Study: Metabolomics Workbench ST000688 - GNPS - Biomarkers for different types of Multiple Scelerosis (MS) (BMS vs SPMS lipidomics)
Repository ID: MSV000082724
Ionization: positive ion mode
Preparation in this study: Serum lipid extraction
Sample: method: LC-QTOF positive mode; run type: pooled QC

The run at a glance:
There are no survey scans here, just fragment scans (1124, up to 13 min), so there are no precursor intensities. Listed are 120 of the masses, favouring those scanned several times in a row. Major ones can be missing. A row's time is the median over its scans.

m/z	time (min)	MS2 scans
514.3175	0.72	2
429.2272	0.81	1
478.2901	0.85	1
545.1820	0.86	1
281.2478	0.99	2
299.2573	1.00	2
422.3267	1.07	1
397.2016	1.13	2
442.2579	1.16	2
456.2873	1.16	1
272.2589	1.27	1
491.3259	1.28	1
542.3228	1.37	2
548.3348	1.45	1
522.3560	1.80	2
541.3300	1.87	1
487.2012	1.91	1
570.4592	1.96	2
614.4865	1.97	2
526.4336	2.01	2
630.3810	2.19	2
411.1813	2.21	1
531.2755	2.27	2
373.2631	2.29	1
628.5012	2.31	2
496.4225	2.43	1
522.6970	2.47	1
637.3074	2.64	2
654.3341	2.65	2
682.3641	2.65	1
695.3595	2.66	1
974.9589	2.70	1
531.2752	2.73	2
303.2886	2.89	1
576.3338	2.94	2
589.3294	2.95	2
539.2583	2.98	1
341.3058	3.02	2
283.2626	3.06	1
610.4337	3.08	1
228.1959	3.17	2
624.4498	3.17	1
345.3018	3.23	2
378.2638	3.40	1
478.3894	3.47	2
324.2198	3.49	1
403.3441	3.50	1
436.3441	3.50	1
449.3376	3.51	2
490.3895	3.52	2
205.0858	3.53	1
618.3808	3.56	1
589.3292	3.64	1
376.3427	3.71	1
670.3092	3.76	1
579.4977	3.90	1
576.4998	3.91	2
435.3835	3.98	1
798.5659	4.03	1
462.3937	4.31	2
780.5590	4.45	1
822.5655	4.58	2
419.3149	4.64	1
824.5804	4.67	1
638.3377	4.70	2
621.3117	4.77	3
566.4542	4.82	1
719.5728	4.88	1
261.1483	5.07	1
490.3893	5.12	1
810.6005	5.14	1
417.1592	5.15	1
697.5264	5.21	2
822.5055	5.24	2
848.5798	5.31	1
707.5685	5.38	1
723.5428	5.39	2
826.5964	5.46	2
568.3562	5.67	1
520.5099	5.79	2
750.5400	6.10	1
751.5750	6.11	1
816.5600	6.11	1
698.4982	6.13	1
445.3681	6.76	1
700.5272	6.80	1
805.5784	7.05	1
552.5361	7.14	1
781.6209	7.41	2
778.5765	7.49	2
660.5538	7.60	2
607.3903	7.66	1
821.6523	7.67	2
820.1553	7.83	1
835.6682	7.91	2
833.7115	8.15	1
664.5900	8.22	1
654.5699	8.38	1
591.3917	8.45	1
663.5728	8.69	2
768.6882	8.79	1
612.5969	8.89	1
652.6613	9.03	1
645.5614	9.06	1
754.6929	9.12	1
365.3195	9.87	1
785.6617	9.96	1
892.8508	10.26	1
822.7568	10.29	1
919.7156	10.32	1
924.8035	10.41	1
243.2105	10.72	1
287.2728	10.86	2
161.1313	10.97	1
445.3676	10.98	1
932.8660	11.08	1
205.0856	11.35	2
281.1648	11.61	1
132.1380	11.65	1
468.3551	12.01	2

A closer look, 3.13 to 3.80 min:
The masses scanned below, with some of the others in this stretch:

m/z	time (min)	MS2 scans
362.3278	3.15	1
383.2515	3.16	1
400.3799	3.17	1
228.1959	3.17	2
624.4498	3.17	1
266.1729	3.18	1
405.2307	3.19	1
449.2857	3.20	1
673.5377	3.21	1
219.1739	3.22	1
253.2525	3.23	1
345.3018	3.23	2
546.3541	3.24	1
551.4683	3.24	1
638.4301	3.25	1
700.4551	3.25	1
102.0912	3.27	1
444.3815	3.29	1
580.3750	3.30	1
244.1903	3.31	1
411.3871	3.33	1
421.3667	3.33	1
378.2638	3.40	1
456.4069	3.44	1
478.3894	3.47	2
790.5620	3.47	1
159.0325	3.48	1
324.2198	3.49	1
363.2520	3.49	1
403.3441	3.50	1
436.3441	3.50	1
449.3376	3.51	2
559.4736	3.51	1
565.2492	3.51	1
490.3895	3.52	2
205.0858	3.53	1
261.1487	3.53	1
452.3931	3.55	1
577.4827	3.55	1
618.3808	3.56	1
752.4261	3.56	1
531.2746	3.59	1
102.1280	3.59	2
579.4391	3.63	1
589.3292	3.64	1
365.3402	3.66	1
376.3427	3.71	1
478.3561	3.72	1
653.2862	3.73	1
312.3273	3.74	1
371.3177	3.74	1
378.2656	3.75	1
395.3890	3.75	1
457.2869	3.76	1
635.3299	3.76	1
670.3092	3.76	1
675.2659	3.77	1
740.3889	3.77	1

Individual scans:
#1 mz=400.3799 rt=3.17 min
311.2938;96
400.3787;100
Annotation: Tentative composition C24H50NO3+. (p = 0.72).
Structure candidates for C24H50NO3 [M]+, most likely first: 2-hydroxyethyl-dimethyl-(2-octadecanoyloxyethyl)azanium, CCCCCCCCCCCCCCCCCC(=O)OCC[N+](C)(C)CCO: 0.14; other: 0.86
Peaks: 400.3787 = C24H50NO3+ (precursor); 311.2938 = C20H39O2+ (loss of C4H11NO)

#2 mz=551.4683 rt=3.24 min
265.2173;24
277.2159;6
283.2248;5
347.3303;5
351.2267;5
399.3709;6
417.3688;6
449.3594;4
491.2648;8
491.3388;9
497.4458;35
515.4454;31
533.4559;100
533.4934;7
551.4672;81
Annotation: Tentative composition C34H63O5+. (p = 0.56).
Peaks: 551.4672 = C34H63O5+ (precursor); 533.4559 = C34H61O4+ (loss of H2O); 515.4454 = C34H59O3+ (loss of 2 H2O); 449.3594 = C28H49O4+ (loss of C6H14O); 347.3303 = C24H43O+; 283.2248 = C17H31O3+; 277.2159 = C18H29O2+; 265.2173 = C17H29O2+

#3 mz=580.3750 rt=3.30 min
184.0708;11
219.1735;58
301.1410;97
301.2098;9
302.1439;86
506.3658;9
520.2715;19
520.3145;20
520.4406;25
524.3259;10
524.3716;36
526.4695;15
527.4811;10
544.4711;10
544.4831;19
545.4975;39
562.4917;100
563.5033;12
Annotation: No formula scored well. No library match.

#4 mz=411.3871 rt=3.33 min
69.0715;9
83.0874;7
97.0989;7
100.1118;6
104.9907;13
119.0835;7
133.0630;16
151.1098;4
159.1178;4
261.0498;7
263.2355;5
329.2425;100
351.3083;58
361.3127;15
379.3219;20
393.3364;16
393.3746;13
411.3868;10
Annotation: Losses from the precursor: H2O to 393.3746. Fragments with one fitting formula: 100.1118 C6H14N+. No formula scored well. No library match.

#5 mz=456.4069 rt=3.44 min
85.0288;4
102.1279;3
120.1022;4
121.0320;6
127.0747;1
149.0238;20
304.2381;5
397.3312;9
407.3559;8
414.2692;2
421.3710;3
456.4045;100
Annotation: Tentative composition C27H54NO4+.

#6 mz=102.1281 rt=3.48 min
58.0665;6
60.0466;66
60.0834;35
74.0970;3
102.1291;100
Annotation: Tentative composition C6H16N+.

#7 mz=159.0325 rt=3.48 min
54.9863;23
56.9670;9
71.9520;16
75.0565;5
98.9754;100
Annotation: Reads as inorganic or metal-containing ion. (p = 0.80)

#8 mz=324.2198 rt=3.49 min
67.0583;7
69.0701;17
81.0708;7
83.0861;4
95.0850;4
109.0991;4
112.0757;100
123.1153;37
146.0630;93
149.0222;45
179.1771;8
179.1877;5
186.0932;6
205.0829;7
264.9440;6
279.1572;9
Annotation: Fragments with one fitting formula: 81.0708 C6H9+, 69.0701 C5H9+. Candidate ion formulas, none certain: C15H34NO4S+, score 0.14. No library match.

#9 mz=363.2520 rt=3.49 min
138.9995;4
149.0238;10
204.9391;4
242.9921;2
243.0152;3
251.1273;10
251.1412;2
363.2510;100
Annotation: Ion formula C20H36NaO4+; adduct and structure open. Another ion of the same compound would help confirm this.

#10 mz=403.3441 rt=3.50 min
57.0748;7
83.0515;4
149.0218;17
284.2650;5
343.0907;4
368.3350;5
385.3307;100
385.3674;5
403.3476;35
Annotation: C23H47O5+; most likely C23H46O5 as [M+H]+. No structure assigned. A better scan would help confirm this. (p = 0.89).
Structure candidates for C23H46O5 [M+H]+, most likely first: [3-hydroxy-2,2-bis(hydroxymethyl)propyl] octadecanoate, CCCCCCCCCCCCCCCCCC(=O)OCC(CO)(CO)CO: 0.13; CC(CCC(C(=O)OCC(CO)(CO)CO)C(C)CC(C)(C)C)CC(C)(C)C: 0.03; other: 0.84
Peaks: 385.3307 = C23H45O4+ (loss of H2O)

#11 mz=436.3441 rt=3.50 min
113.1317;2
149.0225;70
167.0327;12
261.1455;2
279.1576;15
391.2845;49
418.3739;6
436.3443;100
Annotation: C26H46NO4+; most likely C26H42O4 as [M+NH4]+. No structure assigned. (p = 0.94). Class: Benzene and substituted derivatives.
Peaks: 436.3443 = C26H46NO4+ (precursor); 391.2845 = C24H39O4+ (loss of C2H7N); 279.1576 = C16H23O4+ (loss of C10H23N); 167.0327 = C8H7O4+; 149.0225 = C8H5O3+

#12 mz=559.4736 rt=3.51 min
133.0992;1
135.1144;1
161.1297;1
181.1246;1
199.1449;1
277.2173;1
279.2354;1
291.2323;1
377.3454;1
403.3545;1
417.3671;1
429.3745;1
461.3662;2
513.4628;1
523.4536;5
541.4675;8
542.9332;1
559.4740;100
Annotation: Tentative composition C36H63O4+.

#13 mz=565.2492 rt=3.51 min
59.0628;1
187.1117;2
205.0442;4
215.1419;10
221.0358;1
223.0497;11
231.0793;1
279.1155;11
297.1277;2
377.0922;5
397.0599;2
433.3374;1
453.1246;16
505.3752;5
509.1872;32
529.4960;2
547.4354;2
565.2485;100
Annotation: Tentative composition C29H43O7P2+. (p = 0.58).
Peaks: 565.2485 = C29H43O7P2+ (precursor); 509.1872 = C25H35O7P2+ (loss of C4H8); 453.1246 = C21H27O7P2+ (loss of C8H16); 397.0599 = C17H19O7P2+ (loss of C12H24); 377.0922 = C15H23O7P2+ (loss of C14H20); 297.1277 = C22H17O+; 223.0497 = C4H17O6P2+; 215.1419 = C15H19O+; 187.1117 = C13H15O+

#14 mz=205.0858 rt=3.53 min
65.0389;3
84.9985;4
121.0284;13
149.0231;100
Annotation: C12H13O3+; most likely C12H12O3 as [M+H]+. No structure assigned. (p = 0.72).
Structure candidates for C12H14O4 [M+H-H2O]+, most likely first: Monobutyl phthalate, CCCCOC(=O)c1ccccc1C(=O)O: 0.11; other: 0.89
Peaks: 149.0231 = C8H5O3+ (loss of C4H8); 121.0284 = C7H5O2+ (loss of C5H8O)

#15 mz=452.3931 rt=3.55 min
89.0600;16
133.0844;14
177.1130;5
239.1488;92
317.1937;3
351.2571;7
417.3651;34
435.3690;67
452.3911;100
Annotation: Tentatively CCCCCCCCCCCCCCOCCOCCOCCOCCOCCO or a related isomer (C24H50O6, [M+NH4]+). (p = 0.51).
Structure candidates for C24H50O6 [M+NH4]+, most likely first: CCCCCCCCCCCCCCOCCOCCOCCOCCOCCO: 0.25; CCCCCCCCCCCCC(C)OCCOCCOCCOCCOCCO (in silico): 0.05; other: 0.70
Peaks: 452.3911 = C24H54NO6+ (precursor); 435.3690 = C24H51O6+ (loss of NH3); 239.1488 = C10H23O6+

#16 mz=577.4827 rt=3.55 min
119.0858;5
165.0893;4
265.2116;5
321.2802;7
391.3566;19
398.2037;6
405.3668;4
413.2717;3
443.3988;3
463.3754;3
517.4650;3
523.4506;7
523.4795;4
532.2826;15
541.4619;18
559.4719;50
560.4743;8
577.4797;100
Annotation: C36H65O5+; most likely C36H64O5 as [M+H]+. No structure assigned. (p = 0.76).
Peaks: 577.4797 = C36H65O5+ (precursor); 559.4719 = C36H63O4+ (loss of H2O); 541.4619 = C36H61O3+ (loss of 2 H2O); 523.4506 = C36H59O2+ (loss of 3 H2O); 463.3754 = C29H51O4+ (loss of C7H14O); 391.3566 = C26H47O2+ (loss of C10H18O3); 321.2802 = C21H37O2+; 119.0858 = C9H11+

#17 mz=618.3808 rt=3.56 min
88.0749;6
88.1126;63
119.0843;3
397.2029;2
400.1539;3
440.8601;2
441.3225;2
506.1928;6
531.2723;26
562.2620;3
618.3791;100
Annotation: Fragments with one fitting formula: 88.1126 C5H14N+, 88.0749 C4H10NO+. No formula scored well. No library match.

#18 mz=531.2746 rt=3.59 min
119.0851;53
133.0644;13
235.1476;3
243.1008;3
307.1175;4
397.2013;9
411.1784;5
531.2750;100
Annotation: Candidate ion formulas, none certain: C33H39O6+, score 0.51; C26H44O9P+, score 0.25; C25H43N2O8S+, score 0.10. Assuming C33H39O6+: assigned product ions: 411.1784 C24H27O6+, 397.2013 C24H29O5+, 307.1175 C16H19O6+, 243.1008 C15H15O3+, 235.1476 C18H19+, 133.0644 C9H9O+, 119.0851 C9H11+. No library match.

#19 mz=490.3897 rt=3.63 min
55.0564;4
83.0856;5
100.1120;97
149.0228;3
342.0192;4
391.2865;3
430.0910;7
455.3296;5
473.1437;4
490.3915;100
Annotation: Tentative composition C30H52NO4+. A better scan would help confirm this. (p = 0.63).
Peaks: 490.3915 = C30H52NO4+ (precursor); 100.1120 = C6H14N+; 83.0856 = C6H11+

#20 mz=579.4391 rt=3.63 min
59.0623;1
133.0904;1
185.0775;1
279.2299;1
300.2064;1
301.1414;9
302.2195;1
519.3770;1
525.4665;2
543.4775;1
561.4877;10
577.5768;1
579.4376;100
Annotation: Ion formula C36H60NaO4+; adduct and structure open. Another ion of the same compound would help confirm this.

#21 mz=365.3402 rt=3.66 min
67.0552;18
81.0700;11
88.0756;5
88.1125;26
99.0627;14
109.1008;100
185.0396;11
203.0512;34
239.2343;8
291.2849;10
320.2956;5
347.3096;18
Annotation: Fragments with one fitting formula: 109.1008 C8H13+, 88.1125 C5H14N+, 88.0756 C4H10NO+, 81.0700 C6H9+, 67.0552 C5H7+. No formula scored well. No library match.

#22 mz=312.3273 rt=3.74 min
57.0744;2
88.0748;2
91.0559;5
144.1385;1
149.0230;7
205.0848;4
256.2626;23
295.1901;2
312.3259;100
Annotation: Tentative composition C20H42NO+. (p = 0.79).
Peaks: 312.3259 = C20H42NO+ (precursor); 256.2626 = C16H34NO+ (loss of C4H8); 88.0748 = C4H10NO+

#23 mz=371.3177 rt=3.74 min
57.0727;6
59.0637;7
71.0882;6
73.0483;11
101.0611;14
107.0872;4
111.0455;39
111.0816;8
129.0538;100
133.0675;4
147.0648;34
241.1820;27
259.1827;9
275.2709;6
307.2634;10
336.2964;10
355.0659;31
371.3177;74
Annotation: Tentative composition C22H43O4+. A better scan would help confirm this. (p = 0.87).
Peaks: 371.3177 = C22H43O4+ (precursor); 307.2634 = C20H35O2+; 147.0648 = C6H11O4+; 129.0538 = C6H9O3+

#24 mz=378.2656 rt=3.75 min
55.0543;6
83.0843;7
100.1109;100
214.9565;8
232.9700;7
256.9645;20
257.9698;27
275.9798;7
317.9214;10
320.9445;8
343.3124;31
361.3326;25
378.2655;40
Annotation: C22H36NO4+; most likely C22H35NO4 as [M+H]+. No structure assigned.

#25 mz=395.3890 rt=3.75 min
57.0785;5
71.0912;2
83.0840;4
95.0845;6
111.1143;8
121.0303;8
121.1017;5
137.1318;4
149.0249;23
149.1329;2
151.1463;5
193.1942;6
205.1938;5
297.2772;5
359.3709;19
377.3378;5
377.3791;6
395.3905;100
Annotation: Tentative composition C26H51O2+.

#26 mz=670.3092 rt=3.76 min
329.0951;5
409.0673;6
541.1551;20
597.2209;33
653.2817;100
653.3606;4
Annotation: Losses from the precursor: NH3 to 653.2817. No formula scored well. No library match.

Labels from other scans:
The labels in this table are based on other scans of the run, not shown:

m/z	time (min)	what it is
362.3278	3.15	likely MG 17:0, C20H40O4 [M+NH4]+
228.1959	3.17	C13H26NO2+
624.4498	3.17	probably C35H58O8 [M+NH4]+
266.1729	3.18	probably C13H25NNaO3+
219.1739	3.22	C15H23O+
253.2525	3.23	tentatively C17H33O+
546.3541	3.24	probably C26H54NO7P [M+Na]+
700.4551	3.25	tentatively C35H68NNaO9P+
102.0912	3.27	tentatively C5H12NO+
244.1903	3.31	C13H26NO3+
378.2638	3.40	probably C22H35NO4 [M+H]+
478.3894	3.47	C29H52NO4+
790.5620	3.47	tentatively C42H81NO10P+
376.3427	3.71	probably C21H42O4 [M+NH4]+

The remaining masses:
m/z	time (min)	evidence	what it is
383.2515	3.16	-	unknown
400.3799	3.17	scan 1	tentatively C24H50NO3+
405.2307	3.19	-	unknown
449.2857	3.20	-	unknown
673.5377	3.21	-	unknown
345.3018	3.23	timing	probably [M+H]+ of the molecule that gives 362.3278 (likely MG 17:0)
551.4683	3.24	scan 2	tentatively C34H63O5+
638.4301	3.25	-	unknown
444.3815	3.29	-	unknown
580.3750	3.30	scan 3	unknown
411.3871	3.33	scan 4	unknown
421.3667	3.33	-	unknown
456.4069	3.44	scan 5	tentatively C27H54NO4+
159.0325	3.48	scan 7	probably an inorganic or metal-containing ion
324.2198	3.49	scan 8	unknown
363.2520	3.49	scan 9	probably C20H36NaO4+
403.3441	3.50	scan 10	probably C23H46O5 [M+H]+
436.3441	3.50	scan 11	probably C26H42O4 [M+NH4]+
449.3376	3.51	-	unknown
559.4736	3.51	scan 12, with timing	probably [M+H-H2O]+ of the molecule that gives 577.4827 (C36H64O5)
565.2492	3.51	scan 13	tentatively C29H43O7P2+
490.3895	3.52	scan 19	tentatively C30H52NO4+
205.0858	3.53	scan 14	probably C12H12O3 [M+H]+
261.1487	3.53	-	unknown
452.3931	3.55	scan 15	tentatively CCCCCCCCCCCCCCOCCOCCOCCOCCOCCO or an isomer, C24H50O6 [M+NH4]+, usually a lab contaminant
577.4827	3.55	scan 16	probably C36H64O5 [M+H]+
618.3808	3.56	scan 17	unknown
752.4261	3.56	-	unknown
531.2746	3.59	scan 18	unknown
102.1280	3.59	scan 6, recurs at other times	tentatively C6H16N+ (perhaps background, or a peak's tail)
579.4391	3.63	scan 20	probably C36H60NaO4+
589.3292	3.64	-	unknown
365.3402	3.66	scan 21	unknown
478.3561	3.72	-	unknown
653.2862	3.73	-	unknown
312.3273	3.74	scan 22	tentatively C20H42NO+
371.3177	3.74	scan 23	tentatively C22H43O4+
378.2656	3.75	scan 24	probably C22H35NO4 [M+H]+
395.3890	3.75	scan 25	tentatively C26H51O2+
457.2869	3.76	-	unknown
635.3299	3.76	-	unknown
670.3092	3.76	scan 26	unknown
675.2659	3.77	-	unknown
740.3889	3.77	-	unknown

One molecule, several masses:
- At 3.15 min, 2 masses probably come from one molecule, likely MG 17:0 (C20H40O4): 362.3278 [M+NH4]+ and 345.3018 [M+H]+.
- At 3.55 min, 2 masses probably come from one molecule, C36H64O5: 577.4827 [M+H]+ and 559.4736 [M+H-H2O]+.